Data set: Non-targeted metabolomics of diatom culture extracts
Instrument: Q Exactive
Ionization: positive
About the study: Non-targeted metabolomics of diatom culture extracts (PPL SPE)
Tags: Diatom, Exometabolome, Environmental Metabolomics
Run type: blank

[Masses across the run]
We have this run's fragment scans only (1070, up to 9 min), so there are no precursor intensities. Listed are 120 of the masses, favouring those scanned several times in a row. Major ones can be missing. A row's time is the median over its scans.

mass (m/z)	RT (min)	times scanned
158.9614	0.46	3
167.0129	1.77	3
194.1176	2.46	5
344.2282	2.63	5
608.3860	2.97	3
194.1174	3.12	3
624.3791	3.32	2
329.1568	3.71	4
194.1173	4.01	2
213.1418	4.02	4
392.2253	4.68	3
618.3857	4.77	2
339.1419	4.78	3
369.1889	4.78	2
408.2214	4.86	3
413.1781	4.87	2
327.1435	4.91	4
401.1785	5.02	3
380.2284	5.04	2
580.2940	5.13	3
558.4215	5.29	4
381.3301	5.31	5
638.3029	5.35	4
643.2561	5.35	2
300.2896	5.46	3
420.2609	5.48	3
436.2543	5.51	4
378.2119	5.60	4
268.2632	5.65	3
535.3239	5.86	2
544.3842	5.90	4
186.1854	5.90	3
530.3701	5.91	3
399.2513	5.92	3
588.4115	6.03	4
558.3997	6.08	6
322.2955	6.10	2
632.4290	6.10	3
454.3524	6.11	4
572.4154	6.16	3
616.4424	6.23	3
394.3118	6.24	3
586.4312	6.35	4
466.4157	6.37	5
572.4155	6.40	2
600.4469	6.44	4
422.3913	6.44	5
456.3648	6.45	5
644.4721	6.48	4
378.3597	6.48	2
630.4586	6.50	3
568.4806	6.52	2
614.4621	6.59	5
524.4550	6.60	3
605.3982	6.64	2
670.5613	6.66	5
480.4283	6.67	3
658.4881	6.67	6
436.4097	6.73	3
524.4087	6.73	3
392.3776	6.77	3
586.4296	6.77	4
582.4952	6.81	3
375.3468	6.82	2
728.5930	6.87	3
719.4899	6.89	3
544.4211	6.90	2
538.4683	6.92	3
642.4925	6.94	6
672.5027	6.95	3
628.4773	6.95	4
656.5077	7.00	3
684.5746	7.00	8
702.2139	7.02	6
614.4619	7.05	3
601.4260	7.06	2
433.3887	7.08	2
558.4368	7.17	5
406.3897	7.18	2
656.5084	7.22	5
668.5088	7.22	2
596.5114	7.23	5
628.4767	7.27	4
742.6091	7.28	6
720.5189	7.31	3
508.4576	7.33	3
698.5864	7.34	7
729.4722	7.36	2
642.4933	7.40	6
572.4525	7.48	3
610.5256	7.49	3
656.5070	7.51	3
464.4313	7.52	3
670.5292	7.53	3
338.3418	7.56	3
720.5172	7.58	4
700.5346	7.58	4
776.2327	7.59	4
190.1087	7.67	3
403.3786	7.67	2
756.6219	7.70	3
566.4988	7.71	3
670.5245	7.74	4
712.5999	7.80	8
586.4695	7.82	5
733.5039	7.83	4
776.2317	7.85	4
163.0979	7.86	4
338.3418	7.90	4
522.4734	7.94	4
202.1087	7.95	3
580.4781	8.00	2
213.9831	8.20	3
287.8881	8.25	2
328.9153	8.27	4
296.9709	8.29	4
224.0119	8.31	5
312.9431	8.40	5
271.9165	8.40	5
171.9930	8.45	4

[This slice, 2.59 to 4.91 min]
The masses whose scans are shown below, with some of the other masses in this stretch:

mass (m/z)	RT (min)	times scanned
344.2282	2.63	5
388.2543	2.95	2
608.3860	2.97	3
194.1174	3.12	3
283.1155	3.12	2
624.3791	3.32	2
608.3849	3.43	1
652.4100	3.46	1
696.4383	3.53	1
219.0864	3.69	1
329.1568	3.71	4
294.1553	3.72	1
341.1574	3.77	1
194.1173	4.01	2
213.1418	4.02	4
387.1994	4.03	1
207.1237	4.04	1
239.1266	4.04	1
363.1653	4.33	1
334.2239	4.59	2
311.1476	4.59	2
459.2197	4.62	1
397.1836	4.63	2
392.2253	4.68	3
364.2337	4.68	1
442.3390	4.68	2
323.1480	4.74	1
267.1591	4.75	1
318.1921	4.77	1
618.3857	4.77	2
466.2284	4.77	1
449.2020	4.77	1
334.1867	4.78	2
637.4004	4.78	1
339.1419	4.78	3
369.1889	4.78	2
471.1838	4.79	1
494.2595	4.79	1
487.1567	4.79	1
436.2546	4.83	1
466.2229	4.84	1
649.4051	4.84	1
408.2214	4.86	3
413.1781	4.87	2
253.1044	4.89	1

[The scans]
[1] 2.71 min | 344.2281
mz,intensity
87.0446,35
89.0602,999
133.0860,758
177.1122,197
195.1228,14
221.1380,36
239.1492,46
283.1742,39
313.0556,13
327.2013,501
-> Best structure, with high confidence: heptaethylene glycol, OCCOCCOCCOCCOCCOCCOCCO (C14H30O8, [M+NH4]+). Likely class: Organooxygen compounds.
Possible structures for C14H30O8 [M+NH4]+ (probability):
- heptaethylene glycol, OCCOCCOCCOCCOCCOCCOCCO: 0.96
- none of these: 0.04

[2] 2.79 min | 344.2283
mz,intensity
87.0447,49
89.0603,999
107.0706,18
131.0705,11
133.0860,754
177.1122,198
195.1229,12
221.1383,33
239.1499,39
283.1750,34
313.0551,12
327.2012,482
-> Best structure, with high confidence: heptaethylene glycol, OCCOCCOCCOCCOCCOCCOCCO (C14H30O8, [M+NH4]+). Likely class: Organooxygen compounds.
Possible structures for C14H30O8 [M+NH4]+ (probability):
- heptaethylene glycol, OCCOCCOCCOCCOCCOCCOCCO: 0.96
- none of these: 0.04

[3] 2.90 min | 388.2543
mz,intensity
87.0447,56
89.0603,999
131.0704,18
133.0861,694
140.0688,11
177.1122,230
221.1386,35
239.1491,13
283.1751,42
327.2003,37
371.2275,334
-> Best structure, with high confidence: Octaethylene glycol, OCCOCCOCCOCCOCCOCCOCCOCCO (C16H34O9, [M+NH4]+). Likely class: Organooxygen compounds.
Possible structures for C16H34O9 [M+NH4]+ (probability):
- Octaethylene glycol, OCCOCCOCCOCCOCCOCCOCCOCCO: 0.92
- none of these: 0.08

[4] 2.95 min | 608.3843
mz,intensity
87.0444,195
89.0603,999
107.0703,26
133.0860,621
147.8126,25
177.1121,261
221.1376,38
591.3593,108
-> [M+NH4]+ of C26H54O14. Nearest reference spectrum HO-PEG13-OH, C(COCCOCCO)OCCOCCOCCOCCOCCOCCOCCOCCOCCOCCO; the fit is partial, so an isomer is as likely.

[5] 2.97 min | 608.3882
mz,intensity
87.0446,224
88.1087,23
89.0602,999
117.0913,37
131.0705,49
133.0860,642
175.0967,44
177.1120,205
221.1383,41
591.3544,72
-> Level 3: C26H54O14 | [M+NH4]+ | HO-PEG13-OH or isomer | OCCOCCOCCOCCOCCOCCOCCOCCOCCOCCOCCOCCOCCO

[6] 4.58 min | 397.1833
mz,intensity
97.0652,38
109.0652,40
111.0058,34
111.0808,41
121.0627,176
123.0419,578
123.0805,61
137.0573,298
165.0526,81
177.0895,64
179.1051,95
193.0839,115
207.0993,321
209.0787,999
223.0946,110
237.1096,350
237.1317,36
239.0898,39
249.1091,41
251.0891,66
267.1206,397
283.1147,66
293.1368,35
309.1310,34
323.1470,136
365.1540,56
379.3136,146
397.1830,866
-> C18H30NaO8+; most likely C18H30O8 as [M+Na]+. No structure assigned.

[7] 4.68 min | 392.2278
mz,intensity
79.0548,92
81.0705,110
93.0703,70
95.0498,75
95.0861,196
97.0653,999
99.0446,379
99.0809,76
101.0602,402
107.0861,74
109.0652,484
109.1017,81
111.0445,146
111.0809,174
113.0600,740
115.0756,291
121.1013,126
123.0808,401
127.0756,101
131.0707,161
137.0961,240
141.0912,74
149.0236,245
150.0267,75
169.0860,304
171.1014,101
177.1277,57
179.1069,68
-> C18H34NO8+; most likely C18H30O8 as [M+NH4]+. No structure assigned.
Possible structures for C18H30O8 [M+NH4]+ (probability):
- CC(OCC1CO1)C(OCC1CO1)C(OCC1CO1)C(C)OCC1CO1: 0.07
- C(OCC(COCC1CO1)C(COCC1CO1)COCC1CO1)C1CO1: 0.04
- none of these: 0.89

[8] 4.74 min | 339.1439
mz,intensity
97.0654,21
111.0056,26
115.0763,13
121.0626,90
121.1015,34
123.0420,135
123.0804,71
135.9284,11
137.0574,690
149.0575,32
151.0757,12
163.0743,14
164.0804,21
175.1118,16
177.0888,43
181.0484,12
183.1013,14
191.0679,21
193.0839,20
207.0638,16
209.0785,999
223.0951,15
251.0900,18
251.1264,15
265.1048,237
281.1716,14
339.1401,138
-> C15H24NaO7+; most likely C15H24O7 as [M+Na]+. No structure assigned.

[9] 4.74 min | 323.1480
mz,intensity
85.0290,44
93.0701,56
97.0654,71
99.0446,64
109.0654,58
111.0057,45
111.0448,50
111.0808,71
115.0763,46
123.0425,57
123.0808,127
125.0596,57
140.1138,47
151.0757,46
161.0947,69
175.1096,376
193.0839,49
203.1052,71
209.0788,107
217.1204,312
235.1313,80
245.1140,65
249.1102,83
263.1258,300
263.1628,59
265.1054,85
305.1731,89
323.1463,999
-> Mass differences fit C6H10O5 to 161.0947. Tentative composition C15H24NaO6+. This ion alone may not settle the call.

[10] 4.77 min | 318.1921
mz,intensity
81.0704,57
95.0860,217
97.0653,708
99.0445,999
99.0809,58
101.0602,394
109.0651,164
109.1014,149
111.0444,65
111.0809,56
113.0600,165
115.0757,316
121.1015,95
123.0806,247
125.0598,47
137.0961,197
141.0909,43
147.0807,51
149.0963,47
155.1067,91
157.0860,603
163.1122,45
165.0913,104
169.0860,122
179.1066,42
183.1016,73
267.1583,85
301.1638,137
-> C15H28NO6+; most likely C15H24O6 as [M+NH4]+. No structure assigned.

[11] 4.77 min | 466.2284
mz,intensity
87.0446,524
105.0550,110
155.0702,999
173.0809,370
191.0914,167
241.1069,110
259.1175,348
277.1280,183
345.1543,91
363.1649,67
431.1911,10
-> Likely CC(O)CC(=O)OC(C)CC(=O)OC(C)CC(=O)OC(C)CC(=O)OC(C)CC(=O)O (C20H32O11, [M+NH4]+).
Possible structures for C20H32O11 [M+NH4]+ (probability):
- CC(O)CC(=O)OC(C)CC(=O)OC(C)CC(=O)OC(C)CC(=O)OC(C)CC(=O)O: 0.74
- none of these: 0.26

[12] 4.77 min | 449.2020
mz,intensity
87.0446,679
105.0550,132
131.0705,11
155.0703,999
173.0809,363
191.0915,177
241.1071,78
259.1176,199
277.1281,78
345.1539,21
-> Elutes with scan 11, and the two masses fit one molecule, C20H32O11, as [M+NH4]+ there and [M+H]+ here. Tentatively CC(O)CC(=O)OC(C)CC(=O)OC(C)CC(=O)OC(C)CC(=O)OC(C)CC(=O)O (C20H32O11, [M+H]+).
Possible structures (probability):
- CC(O)CC(=O)OC(C)CC(=O)OC(C)CC(=O)OC(C)CC(=O)OC(C)CC(=O)O as [M+H]+: 0.52
- CC(O)CC(=O)OC(C)CC(=O)OCC(OC(=O)CC(C)OC(=O)CC(C)O)C(O)CO as [M+H-H2O]+: 0.06
- CC(O)CC(=O)OC(C)CC(=O)OCC(O)C(O)COC(=O)CC(C)OC(=O)CC(C)O as [M+H-H2O]+: 0.05
- CC(O)CC(=O)OC(C)CC(=O)OC(CO)C(CO)OC(=O)CC(C)OC(=O)CC(C)O as [M+H-H2O]+: 0.05
- CC(O)CC(=O)OCC(OC(=O)CC(C)O)C(COC(=O)CC(C)O)OC(=O)CC(C)O as [M+H-H2O]+: 0.04
- none of these: 0.28

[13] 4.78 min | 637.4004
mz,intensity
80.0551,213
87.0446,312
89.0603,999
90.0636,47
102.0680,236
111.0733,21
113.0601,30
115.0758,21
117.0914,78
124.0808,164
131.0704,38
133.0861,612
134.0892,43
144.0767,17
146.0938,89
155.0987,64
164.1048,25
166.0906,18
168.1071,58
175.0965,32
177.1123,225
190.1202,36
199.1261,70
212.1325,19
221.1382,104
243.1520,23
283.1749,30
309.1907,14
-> By mass alone: 89.0603 C4H9O2+, 87.0446 C4H7O2+. Commonly read as 89.0603 (polyethylene glycol unit), though other structures fit.

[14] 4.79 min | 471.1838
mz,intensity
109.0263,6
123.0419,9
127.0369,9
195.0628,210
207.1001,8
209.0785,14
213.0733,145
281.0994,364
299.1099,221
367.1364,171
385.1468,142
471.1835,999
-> Elutes with scan 11, and the two masses fit one molecule, C20H32O11, as [M+NH4]+ there and [M+Na]+ here. Likely CC(O)CC(=O)OC(C)CC(=O)OC(C)CC(=O)OC(C)CC(=O)OC(C)CC(=O)O (C20H32O11, [M+Na]+). Likely class: Carboxylic acids and derivatives.
Possible structures for C20H32O11 [M+Na]+ (probability):
- CC(O)CC(=O)OC(C)CC(=O)OC(C)CC(=O)OC(C)CC(=O)OC(C)CC(=O)O: 0.78
- none of these: 0.22

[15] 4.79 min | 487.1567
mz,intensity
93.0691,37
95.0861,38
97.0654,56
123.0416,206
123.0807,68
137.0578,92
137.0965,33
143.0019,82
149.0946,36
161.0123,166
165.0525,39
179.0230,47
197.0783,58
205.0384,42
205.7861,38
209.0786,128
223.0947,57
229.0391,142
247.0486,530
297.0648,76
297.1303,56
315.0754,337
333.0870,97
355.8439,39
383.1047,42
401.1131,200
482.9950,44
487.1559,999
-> Appears at about the same time as scan 11, and the two masses fit one molecule, C20H32O11, as [M+NH4]+ there and [M+K]+ here. Without that clue: By mass alone: 97.0654 C6H9O+, 95.0861 C7H11+.

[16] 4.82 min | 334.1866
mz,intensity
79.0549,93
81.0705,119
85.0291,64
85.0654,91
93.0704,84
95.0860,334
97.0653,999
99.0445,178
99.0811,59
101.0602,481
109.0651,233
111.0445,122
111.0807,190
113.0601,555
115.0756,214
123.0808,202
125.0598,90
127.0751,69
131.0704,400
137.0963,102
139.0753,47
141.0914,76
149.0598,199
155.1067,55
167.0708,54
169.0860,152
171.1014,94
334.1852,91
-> Appears at about the same time as scan 8, and together they fit one molecule, C15H24O7, as [M+Na]+ there and [M+NH4]+ here. That would make the ion C15H28NO7+.
Possible structures for C15H24O7 [M+NH4]+ (probability):
- CC1(C)OCC(C2OC(C)(C)OC2C2OC(C)(C)OC2=O)O1: 0.11
- none of these: 0.89

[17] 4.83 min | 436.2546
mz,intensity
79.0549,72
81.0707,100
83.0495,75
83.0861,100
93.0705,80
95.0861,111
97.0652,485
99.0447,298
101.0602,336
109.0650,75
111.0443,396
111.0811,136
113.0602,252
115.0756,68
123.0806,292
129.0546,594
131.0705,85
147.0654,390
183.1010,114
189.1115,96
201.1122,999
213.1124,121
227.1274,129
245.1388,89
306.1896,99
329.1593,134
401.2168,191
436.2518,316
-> Tentatively (AA-BD)2 linear, O=C(O)CCCCC(=O)OCCCCOC(=O)CCCCC(=O)OCCCCO (C20H34O9, [M+NH4]+).
Possible structures for C20H34O9 [M+NH4]+ (probability):
- (AA-BD)2 linear, O=C(O)CCCCC(=O)OCCCCOC(=O)CCCCC(=O)OCCCCO: 0.57
- none of these: 0.43

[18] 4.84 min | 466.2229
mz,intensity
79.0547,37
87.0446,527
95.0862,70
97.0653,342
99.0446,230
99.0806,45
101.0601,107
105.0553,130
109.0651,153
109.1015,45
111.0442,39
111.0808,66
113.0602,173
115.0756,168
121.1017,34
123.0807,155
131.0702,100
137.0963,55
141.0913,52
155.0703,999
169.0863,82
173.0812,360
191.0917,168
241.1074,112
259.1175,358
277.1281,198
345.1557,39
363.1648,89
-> By mass alone: 113.0602 C6H9O2+, 105.0553 C4H9O3+, 99.0446 C5H7O2+, 97.0653 C6H9O+, 87.0446 C4H7O2+. Ranked ion formulas (unconfirmed): C27H32NO6+ 0.70.

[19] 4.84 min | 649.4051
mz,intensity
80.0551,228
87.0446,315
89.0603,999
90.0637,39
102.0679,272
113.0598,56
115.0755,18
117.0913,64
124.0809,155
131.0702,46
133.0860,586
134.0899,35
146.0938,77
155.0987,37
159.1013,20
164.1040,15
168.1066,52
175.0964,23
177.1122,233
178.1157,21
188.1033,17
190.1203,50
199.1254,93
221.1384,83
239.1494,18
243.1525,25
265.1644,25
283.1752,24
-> By mass alone: 89.0603 C4H9O2+, 87.0446 C4H7O2+. Commonly read as 89.0603 (polyethylene glycol unit), though other structures fit.

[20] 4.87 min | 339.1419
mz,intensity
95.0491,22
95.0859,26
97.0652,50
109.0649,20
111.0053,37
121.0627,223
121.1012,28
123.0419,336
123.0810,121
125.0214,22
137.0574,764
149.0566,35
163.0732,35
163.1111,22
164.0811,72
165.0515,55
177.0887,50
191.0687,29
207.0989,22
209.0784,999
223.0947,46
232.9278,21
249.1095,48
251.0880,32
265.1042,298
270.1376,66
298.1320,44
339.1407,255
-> C15H24NaO7+; most likely C15H24O7 as [M+Na]+. No structure assigned.

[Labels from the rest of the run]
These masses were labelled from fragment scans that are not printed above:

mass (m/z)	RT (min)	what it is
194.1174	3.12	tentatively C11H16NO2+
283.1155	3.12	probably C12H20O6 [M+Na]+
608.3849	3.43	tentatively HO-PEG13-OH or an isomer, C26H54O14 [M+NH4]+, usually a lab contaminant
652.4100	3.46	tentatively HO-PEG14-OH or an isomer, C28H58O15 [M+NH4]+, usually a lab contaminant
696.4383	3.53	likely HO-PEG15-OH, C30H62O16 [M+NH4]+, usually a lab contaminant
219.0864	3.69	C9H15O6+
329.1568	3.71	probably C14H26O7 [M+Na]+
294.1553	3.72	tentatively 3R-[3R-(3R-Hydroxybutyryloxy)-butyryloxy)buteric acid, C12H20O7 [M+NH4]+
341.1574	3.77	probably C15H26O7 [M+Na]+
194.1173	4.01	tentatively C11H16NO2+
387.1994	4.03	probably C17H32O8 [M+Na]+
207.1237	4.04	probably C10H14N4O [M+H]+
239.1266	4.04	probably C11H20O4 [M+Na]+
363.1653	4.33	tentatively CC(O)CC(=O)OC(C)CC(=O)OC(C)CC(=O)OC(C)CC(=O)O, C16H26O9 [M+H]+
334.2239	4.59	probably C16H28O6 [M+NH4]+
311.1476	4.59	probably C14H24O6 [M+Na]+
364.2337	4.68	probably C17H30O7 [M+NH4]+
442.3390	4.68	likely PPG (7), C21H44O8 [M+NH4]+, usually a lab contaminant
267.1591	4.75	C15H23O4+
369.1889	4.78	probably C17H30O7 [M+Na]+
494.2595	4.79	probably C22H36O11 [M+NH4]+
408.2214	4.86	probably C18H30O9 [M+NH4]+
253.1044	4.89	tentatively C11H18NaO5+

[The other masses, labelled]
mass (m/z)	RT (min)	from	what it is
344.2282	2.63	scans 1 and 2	heptaethylene glycol, C14H30O8 [M+NH4]+, usually a lab contaminant
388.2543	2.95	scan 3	Octaethylene glycol, C16H34O9 [M+NH4]+, usually a lab contaminant
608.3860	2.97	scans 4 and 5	tentatively HO-PEG13-OH or an isomer, C26H54O14 [M+NH4]+, usually a lab contaminant
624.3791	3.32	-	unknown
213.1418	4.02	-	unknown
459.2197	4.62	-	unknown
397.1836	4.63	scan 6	probably C18H30O8 [M+Na]+
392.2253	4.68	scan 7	probably C18H30O8 [M+NH4]+
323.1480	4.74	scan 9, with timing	probably [M+Na]+ of the molecule that gives 318.1921 (C15H24O6)
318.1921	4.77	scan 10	probably C15H24O6 [M+NH4]+
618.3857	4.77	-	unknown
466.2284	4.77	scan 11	likely CC(O)CC(=O)OC(C)CC(=O)OC(C)CC(=O)OC(C)CC(=O)OC(C)CC(=O)O, C20H32O11 [M+NH4]+
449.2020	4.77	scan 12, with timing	probably [M+H]+ of the molecule that gives 466.2284 (C20H32O11)
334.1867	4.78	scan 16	probably C15H24O7 [M+NH4]+
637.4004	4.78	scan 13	unknown
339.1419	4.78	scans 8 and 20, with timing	probably [M+Na]+ of the molecule that gives 334.1867 (C15H24O7)
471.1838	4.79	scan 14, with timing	probably [M+Na]+ of the molecule that gives 466.2284 (C20H32O11)
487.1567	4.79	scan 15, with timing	probably [M+K]+ of the molecule that gives 466.2284 (C20H32O11)
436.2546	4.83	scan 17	tentatively (AA-BD)2 linear, C20H34O9 [M+NH4]+, usually a lab contaminant
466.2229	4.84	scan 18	unknown
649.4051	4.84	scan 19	unknown
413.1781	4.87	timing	probably [M+Na]+ of the molecule that gives 408.2214 (C18H30O9)

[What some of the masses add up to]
- At 4.77 min, 2 masses probably come from one molecule, C15H24O6: 318.1921 [M+NH4]+ and 323.1480 [M+Na]+.
- At 4.77 min, 4 masses probably come from one molecule, likely CC(O)CC(=O)OC(C)CC(=O)OC(C)CC(=O)OC(C)CC(=O)OC(C)CC(=O)O (C20H32O11): 466.2284 [M+NH4]+, 449.2020 [M+H]+, 471.1838 [M+Na]+ and 487.1567 [M+K]+.
- At 4.78 min, 2 masses probably come from one molecule, C15H24O7: 334.1867 [M+NH4]+ and 339.1419 [M+Na]+.
- At 4.86 min, 2 masses probably come from one molecule, C18H30O9: 408.2214 [M+NH4]+ and 413.1781 [M+Na]+.